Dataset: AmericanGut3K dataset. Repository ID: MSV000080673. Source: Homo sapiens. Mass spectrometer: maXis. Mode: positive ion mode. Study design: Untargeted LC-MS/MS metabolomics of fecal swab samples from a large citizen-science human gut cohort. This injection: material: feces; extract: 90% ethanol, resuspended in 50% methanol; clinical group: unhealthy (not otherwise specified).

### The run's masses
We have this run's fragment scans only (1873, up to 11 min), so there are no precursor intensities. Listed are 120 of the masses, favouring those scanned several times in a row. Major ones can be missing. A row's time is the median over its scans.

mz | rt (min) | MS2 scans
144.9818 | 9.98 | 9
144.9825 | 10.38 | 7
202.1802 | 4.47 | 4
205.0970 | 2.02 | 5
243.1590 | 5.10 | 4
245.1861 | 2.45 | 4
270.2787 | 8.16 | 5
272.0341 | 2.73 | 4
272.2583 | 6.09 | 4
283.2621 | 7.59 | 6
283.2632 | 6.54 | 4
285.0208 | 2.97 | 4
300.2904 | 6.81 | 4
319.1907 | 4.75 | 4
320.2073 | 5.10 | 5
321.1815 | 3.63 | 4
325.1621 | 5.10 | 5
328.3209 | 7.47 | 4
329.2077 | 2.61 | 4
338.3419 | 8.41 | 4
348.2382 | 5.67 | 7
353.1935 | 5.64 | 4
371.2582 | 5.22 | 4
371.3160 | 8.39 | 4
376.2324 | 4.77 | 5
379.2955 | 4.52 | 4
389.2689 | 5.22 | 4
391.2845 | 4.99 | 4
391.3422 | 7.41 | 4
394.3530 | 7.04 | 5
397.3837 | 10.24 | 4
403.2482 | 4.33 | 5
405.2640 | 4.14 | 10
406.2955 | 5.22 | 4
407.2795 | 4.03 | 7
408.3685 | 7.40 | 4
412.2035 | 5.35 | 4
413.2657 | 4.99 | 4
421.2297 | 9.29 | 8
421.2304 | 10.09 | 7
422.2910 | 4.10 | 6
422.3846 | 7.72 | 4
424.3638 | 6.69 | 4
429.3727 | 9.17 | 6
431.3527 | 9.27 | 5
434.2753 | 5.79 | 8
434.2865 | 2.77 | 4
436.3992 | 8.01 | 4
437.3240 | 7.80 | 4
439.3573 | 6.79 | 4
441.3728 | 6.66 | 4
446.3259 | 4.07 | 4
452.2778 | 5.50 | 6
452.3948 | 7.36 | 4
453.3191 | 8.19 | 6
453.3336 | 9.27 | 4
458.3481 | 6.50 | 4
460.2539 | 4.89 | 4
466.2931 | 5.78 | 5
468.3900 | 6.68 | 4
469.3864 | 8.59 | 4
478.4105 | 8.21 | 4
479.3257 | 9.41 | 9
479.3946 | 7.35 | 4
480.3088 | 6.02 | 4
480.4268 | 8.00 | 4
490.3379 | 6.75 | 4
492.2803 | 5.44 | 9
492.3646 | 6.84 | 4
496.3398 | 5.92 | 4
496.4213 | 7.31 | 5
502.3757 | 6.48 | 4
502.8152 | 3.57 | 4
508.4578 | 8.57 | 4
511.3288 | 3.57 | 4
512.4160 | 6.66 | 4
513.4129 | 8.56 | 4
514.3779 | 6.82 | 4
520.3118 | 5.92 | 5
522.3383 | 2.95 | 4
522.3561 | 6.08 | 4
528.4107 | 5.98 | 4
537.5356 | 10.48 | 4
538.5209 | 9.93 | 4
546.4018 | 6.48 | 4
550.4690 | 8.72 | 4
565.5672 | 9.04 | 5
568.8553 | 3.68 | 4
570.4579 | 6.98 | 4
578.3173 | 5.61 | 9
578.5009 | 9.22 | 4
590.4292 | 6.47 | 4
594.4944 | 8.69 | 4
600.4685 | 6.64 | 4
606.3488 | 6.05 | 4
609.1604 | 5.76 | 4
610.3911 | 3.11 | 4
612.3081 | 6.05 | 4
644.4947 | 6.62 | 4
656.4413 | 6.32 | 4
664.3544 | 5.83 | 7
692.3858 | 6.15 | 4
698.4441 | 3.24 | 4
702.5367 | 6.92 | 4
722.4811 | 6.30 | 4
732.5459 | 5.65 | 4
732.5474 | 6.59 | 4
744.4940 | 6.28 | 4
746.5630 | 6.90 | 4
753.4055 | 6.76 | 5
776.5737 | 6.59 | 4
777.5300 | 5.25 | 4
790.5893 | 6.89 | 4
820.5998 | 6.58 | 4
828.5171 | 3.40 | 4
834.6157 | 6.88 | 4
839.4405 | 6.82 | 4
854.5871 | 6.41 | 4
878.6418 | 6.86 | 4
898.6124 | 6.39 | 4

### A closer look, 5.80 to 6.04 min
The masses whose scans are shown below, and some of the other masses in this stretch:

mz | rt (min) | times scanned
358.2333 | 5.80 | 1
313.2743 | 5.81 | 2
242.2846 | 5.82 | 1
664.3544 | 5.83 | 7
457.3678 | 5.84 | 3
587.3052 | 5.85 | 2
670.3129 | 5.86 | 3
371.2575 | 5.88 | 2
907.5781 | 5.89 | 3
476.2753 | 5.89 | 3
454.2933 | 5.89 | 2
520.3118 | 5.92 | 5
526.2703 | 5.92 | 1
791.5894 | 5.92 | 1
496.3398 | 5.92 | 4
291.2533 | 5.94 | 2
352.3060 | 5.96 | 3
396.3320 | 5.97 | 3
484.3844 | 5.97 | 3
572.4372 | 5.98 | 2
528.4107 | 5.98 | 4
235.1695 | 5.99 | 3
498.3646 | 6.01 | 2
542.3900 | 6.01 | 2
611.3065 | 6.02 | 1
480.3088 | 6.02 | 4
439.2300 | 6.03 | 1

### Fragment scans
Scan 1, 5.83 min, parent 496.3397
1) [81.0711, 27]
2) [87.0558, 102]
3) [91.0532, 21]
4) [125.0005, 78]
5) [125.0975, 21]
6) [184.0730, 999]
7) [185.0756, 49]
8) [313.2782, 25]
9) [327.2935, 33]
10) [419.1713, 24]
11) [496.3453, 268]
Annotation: Ion formula C24H51NO7P+; adduct and structure open. (p = 1.00). Likely class: Glycerophospholipids.
Fragment ions:
496.3453 = C24H51NO7P+ (precursor)
184.0730 = C5H15NO4P+
125.0005 = C2H6O4P+

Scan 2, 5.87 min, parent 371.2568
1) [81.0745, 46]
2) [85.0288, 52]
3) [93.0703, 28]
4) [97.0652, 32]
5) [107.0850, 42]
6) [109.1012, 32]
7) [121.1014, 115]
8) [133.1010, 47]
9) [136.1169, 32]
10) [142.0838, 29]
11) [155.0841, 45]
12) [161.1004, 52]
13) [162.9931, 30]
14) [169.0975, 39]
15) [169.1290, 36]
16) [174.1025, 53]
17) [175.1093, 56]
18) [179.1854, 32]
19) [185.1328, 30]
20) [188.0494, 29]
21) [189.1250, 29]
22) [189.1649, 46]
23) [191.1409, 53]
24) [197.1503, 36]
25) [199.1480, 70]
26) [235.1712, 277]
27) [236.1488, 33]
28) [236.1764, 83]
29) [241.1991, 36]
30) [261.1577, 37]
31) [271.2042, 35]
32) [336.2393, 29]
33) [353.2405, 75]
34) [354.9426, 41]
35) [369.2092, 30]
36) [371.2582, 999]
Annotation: Ion formula C24H35O3+; adduct and structure open. This scan alone may not settle the call.

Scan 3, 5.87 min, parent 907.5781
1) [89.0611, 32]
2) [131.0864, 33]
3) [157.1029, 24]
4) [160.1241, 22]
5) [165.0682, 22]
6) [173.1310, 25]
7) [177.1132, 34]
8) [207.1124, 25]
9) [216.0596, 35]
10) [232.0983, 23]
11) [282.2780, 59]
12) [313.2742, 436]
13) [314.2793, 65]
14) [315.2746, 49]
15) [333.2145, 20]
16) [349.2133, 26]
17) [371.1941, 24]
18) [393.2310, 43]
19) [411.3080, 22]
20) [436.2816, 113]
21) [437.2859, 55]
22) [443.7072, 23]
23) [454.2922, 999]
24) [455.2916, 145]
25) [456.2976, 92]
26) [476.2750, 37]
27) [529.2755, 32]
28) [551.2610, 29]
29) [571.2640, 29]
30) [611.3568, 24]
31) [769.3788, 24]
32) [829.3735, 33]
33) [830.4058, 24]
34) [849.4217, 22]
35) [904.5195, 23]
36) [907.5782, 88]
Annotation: Ion formula C42H89N2O14P2+; adduct and structure open. (p = 1.00). Likely class: Glycerophospholipids.
Fragment ions:
907.5782 = C42H89N2O14P2+ (precursor)
454.2922 = C21H45NO7P+
436.2816 = C21H43NO6P+
313.2742 = C19H37O3+

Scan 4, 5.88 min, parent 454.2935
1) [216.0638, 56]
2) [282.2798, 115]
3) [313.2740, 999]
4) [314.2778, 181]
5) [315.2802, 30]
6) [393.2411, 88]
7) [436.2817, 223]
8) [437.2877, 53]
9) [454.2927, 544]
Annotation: Fragments are those of a lysophosphatidylethanolamine. Mass fits LPE 16:0, C21H44NO7P, as [M+H]+.
Fragment ions:
454.2927 = C21H45NO7P+ (precursor)
436.2817 = C21H43NO6P+ loss of H2O
393.2411 = C19H38O6P+ loss of C2H7NO
313.2740 = C19H37O3+
282.2798 = C18H36NO+
216.0638 = C5H15NO6P+

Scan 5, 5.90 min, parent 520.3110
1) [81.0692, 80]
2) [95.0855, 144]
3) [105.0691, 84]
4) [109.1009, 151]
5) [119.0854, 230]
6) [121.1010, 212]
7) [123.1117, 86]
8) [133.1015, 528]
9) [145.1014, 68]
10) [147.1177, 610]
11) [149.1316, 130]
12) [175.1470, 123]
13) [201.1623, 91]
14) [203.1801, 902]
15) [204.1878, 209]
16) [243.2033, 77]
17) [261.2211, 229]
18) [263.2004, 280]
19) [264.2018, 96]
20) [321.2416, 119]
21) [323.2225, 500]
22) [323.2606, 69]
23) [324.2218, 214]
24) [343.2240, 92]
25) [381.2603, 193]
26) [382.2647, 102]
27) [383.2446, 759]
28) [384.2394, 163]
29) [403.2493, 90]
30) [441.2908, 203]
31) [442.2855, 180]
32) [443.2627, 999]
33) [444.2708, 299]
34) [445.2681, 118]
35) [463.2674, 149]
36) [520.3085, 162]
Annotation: Best ion formula, uncertain: C25H46NO10+. This scan alone may not settle the call. (p = 0.81).
Fragment ions:
520.3085 = C25H46NO10+ (precursor)
444.2708 = C23H40O8+•
443.2627 = C23H39O8+ loss of C2H7NO2
403.2493 = C24H35O5+
384.2394 = C20H34NO6+
383.2446 = C21H35O6+
323.2225 = C19H31O4+
321.2416 = C20H33O3+
263.2004 = C17H27O2+
261.2211 = C18H29O+
204.1878 = C15H24+•
203.1801 = C15H23+
147.1177 = C11H15+
145.1014 = C11H13+
121.1010 = C9H13+
119.0854 = C9H11+
109.1009 = C8H13+
105.0691 = C8H9+
95.0855 = C7H11+
81.0692 = C6H9+

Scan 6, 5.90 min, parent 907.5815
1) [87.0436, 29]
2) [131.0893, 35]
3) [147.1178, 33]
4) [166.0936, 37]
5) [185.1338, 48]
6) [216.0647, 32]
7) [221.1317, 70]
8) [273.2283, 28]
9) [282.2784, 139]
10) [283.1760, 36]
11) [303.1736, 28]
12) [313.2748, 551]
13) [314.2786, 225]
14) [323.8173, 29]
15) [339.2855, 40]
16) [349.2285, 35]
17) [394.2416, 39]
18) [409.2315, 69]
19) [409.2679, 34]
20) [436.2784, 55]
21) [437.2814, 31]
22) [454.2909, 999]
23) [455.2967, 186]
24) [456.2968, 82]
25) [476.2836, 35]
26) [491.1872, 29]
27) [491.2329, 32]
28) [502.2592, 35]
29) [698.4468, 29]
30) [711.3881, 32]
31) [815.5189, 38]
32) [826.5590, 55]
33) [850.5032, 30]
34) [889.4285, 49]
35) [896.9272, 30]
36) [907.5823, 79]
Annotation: Comes out with scan 4, and the two masses fit one molecule, C21H44NO7P, as [M+H]+ there and [2M+H]+ here. That would make the ion C42H89N2O14P2+.
Fragment ions:
907.5823 = C42H89N2O14P2+ (precursor)
826.5590 = C38H86NO13P2+ loss of C4H3NO
313.2748 = C19H37O3+
282.2784 = C18H36NO+
221.1317 = C17H17+

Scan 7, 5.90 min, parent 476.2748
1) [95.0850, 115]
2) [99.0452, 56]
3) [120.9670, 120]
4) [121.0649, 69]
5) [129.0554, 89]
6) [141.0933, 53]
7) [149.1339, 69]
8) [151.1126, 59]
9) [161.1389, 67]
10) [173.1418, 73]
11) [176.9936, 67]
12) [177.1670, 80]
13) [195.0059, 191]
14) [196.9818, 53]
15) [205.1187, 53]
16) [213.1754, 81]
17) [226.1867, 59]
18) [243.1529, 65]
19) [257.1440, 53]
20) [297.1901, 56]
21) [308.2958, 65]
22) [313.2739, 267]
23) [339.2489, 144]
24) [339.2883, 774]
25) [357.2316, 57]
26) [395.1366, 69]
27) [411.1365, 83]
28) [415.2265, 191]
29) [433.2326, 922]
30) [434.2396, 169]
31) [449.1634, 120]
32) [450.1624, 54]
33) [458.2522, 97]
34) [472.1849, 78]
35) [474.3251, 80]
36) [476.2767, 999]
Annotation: Comes out with scan 4, and the two masses fit one molecule, C21H44NO7P, as [M+H]+ there and [M+Na]+ here. Likely the lipid LPE 16:0 (C21H44NO7P, [M+Na]+). (p = 0.75).
Fragment ions:
476.2767 = C21H44NNaO7P+ (precursor)
433.2326 = C19H39NaO7P+ loss of C2H5N
339.2883 = C19H40NaO3+
313.2739 = C19H37O3+
308.2958 = C20H38NO+
196.9818 = C2H7NaO7P+
151.1126 = C10H15O+
129.0554 = C6H9O3+
121.0649 = C8H9O+
95.0850 = C7H11+

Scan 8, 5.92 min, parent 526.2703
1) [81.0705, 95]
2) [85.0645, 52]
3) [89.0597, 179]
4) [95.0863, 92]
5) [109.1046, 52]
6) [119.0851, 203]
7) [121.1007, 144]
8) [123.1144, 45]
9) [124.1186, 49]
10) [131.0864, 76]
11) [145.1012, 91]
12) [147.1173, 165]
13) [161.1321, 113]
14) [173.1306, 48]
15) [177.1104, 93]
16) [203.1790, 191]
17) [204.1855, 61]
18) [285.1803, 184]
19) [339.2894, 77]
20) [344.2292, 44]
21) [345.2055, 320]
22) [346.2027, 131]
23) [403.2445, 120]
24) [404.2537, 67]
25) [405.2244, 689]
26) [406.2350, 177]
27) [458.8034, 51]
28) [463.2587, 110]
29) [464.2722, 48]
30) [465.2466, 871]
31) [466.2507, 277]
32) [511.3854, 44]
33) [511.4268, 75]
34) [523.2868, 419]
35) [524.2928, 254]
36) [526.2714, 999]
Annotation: By mass alone: 161.1321 C12H17+, 147.1173 C11H15+, 145.1012 C11H13+, 131.0864 C10H11+, 121.1007 C9H13+, 119.0851 C9H11+, 95.0863 C7H11+, 89.0597 C4H9O2+, 81.0705 C6H9+.

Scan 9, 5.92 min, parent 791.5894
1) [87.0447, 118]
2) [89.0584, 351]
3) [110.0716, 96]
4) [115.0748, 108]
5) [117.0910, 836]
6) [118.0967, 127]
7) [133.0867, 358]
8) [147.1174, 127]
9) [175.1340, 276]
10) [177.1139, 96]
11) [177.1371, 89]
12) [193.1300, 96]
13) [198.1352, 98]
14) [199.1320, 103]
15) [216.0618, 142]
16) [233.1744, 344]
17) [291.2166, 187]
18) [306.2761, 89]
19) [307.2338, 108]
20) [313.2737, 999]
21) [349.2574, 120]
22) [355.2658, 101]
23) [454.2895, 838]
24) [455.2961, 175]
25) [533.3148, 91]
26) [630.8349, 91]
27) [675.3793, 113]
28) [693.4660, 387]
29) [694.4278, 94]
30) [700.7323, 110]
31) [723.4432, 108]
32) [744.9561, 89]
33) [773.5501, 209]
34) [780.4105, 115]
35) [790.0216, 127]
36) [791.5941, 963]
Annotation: Best ion formula, uncertain: C42H84N2O9P+. This scan alone may not settle the call.

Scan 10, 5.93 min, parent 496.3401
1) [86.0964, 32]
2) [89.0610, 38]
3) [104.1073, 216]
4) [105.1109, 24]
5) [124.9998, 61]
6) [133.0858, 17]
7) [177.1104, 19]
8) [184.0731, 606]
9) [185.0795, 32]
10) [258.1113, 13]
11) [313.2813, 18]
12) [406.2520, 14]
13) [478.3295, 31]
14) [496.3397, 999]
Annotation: lysophosphatidylcholine; LPC 16:0; C24H50NO7P; [M+H]+. Branching and the place of the chain on the backbone are not determined.
Fragment ions:
496.3397 = C24H51NO7P+ (precursor)
478.3295 = C24H49NO6P+ loss of H2O
184.0731 = C5H15NO4P+
124.9998 = C2H6O4P+
104.1073 = C5H14NO+
86.0964 = C5H12N+

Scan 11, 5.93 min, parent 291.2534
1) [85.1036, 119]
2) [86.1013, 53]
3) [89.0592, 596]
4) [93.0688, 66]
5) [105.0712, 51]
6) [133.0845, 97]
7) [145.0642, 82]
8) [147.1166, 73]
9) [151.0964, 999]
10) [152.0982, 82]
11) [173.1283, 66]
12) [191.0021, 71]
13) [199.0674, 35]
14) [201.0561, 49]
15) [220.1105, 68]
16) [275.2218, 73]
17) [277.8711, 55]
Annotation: Ion C16H35O4+, likely [M+H]+ of C16H34O4; structure open. This scan alone may not settle the call. (p = 0.91).
Fragment ions:
275.2218 = C15H31O4+ loss of CH4
151.0964 = C6H15O4+
147.1166 = C11H15+

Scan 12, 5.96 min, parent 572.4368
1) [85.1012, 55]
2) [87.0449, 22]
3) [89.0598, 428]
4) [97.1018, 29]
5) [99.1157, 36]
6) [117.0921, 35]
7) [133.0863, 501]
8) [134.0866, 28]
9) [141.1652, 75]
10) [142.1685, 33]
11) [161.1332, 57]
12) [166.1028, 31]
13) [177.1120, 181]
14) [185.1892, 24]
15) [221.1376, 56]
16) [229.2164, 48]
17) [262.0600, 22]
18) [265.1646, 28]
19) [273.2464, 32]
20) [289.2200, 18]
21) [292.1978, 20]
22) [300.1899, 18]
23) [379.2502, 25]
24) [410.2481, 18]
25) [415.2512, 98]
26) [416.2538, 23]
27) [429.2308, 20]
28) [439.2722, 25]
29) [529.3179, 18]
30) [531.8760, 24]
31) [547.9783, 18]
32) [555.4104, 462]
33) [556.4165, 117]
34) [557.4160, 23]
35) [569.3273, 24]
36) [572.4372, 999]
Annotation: [M+NH4]+ of C28H58O10; a weak lead is CCCCCCCCCCOCCOCCOCCOCCOCCOCCOCCOCCOCCO or something close to it. (p = 0.51).
Fragment ions:
572.4372 = C28H62NO10+ (precursor)
555.4104 = C28H59O10+ loss of NH3
265.1646 = C12H25O6+
229.2164 = C14H29O2+
221.1376 = C10H21O5+
185.1892 = C12H25O+
161.1332 = C12H17+
97.1018 = C7H13+
89.0598 = C4H9O2+
87.0449 = C4H7O2+
85.1012 = C6H13+
Possible structures for C28H58O10 [M+NH4]+ (probability):
CCCCCCCCCCOCCOCCOCCOCCOCCOCCOCCOCCOCCO 38%
something else 62%

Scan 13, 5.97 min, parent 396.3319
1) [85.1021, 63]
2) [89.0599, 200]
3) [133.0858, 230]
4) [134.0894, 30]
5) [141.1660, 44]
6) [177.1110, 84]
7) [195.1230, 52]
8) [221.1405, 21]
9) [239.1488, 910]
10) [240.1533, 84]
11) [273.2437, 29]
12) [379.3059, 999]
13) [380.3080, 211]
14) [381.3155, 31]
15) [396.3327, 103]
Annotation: [M+NH4]+ of C20H42O6; a weak lead is 2-[2-[2-[2-(2-decoxyethoxy)ethoxy]ethoxy]ethoxy]ethanol, CCCCCCCCCCOCCOCCOCCOCCOCCO or something close to it. (p = 0.54). Likely class: Organooxygen compounds.
Fragment ions:
396.3327 = C20H46NO6+ (precursor)
379.3059 = C20H43O6+ loss of NH3
239.1488 = C10H23O6+
195.1230 = C8H19O5+
89.0599 = C4H9O2+
85.1021 = C6H13+

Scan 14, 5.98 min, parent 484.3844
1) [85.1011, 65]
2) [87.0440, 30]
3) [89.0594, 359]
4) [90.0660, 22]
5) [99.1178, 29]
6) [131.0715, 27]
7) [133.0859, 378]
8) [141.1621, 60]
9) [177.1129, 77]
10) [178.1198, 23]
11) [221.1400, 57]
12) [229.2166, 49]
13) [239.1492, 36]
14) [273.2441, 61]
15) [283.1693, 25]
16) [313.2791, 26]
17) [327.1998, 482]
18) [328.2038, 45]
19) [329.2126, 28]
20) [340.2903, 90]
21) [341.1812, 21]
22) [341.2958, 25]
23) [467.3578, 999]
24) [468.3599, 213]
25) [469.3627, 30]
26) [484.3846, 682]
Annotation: [M+NH4]+ of C24H50O8; a weak lead is CCCCCCCCCCOCCOCCOCCOCCOCCOCCOCCO or something close to it. (p = 0.58). Likely class: Organooxygen compounds.
Fragment ions:
484.3846 = C24H54NO8+ (precursor)
467.3578 = C24H51O8+ loss of NH3
229.2166 = C14H29O2+
89.0594 = C4H9O2+
85.1011 = C6H13+

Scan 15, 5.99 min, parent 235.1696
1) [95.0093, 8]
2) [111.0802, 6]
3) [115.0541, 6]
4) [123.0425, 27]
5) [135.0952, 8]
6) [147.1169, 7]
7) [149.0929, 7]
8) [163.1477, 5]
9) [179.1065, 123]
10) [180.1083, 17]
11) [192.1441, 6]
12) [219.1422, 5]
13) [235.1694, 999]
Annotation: [M+H]+ of C15H22O2, probably 3,5-Ditert-butyl-4-hydroxybenzaldehyde, CC(C)(C)c1cc(C=O)cc(C(C)(C)C)c1O. This scan alone may not settle the call. (p = 0.74).
Fragment ions:
235.1694 = C15H23O2+ (precursor)
179.1065 = C11H15O2+ loss of C4H8
163.1477 = C12H19+ loss of C3H4O2
147.1169 = C11H15+ loss of C4H8O2
115.0541 = C9H7+
111.0802 = C7H11O+
Possible structures for C15H22O2 [M+H]+ (probability):
3,5-Ditert-butyl-4-hydroxybenzaldehyde, CC(C)(C)c1cc(C=O)cc(C(C)(C)C)c1O 74%
3,5-Di-tert-butylsalicylaldehyde, CC(C)(C)c1cc(C=O)c(O)c(C(C)(C)C)c1 11%
something else 15%

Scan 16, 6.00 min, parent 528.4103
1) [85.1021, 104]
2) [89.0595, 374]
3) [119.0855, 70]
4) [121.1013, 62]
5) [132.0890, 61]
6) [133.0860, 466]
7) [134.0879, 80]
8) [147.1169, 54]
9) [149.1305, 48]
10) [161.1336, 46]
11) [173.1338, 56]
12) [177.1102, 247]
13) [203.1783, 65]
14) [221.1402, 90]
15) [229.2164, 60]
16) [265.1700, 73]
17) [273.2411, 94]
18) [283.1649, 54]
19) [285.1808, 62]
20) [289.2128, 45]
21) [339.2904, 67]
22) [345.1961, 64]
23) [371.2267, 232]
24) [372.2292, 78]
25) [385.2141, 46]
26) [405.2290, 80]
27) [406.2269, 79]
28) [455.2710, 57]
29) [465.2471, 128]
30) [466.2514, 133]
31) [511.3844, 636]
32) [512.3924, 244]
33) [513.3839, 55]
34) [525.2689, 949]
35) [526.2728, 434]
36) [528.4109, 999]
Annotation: Ion C26H58NO9+, likely [M+NH4]+ of C26H54O9; structure open.

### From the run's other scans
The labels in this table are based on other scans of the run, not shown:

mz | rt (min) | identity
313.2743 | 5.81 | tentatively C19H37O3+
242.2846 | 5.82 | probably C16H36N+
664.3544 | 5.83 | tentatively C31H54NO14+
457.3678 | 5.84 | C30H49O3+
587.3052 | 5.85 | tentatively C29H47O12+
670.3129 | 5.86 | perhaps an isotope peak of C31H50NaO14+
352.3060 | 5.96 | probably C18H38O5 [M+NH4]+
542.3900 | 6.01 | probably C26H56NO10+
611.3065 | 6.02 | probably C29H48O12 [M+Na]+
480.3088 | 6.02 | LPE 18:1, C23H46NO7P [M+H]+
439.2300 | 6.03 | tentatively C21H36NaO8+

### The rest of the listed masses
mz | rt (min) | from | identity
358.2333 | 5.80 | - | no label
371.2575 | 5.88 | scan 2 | probably C24H35O3+
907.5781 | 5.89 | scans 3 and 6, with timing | probably [2M+H]+ of the molecule that gives 454.2933 (LPE 16:0)
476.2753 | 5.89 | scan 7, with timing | probably [M+Na]+ of the molecule that gives 454.2933 (LPE 16:0)
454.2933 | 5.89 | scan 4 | LPE 16:0, C21H44NO7P [M+H]+
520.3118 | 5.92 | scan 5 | tentatively C25H46NO10+
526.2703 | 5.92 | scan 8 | no label
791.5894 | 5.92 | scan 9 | tentatively C42H84N2O9P+
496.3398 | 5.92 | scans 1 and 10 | LPC 16:0, C24H50NO7P [M+H]+
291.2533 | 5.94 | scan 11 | probably C16H34O4 [M+H]+
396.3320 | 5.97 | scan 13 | tentatively 2-[2-[2-[2-(2-decoxyethoxy)ethoxy]ethoxy]ethoxy]ethanol or an isomer, C20H42O6 [M+NH4]+, usually a lab contaminant
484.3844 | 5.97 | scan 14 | tentatively CCCCCCCCCCOCCOCCOCCOCCOCCOCCOCCO or an isomer, C24H50O8 [M+NH4]+, usually a lab contaminant
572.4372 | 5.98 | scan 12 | tentatively CCCCCCCCCCOCCOCCOCCOCCOCCOCCOCCOCCOCCO or an isomer, C28H58O10 [M+NH4]+, usually a lab contaminant
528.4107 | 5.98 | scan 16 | probably C26H54O9 [M+NH4]+
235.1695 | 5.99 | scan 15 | likely 3,5-Ditert-butyl-4-hydroxybenzaldehyde, C15H22O2 [M+H]+, usually a lab contaminant
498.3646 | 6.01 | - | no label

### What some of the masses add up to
- At 5.89 min, 3 masses probably come from one molecule, LPE 16:0 (C21H44NO7P): 454.2933 [M+H]+, 476.2753 [M+Na]+ and 907.5781 [2M+H]+.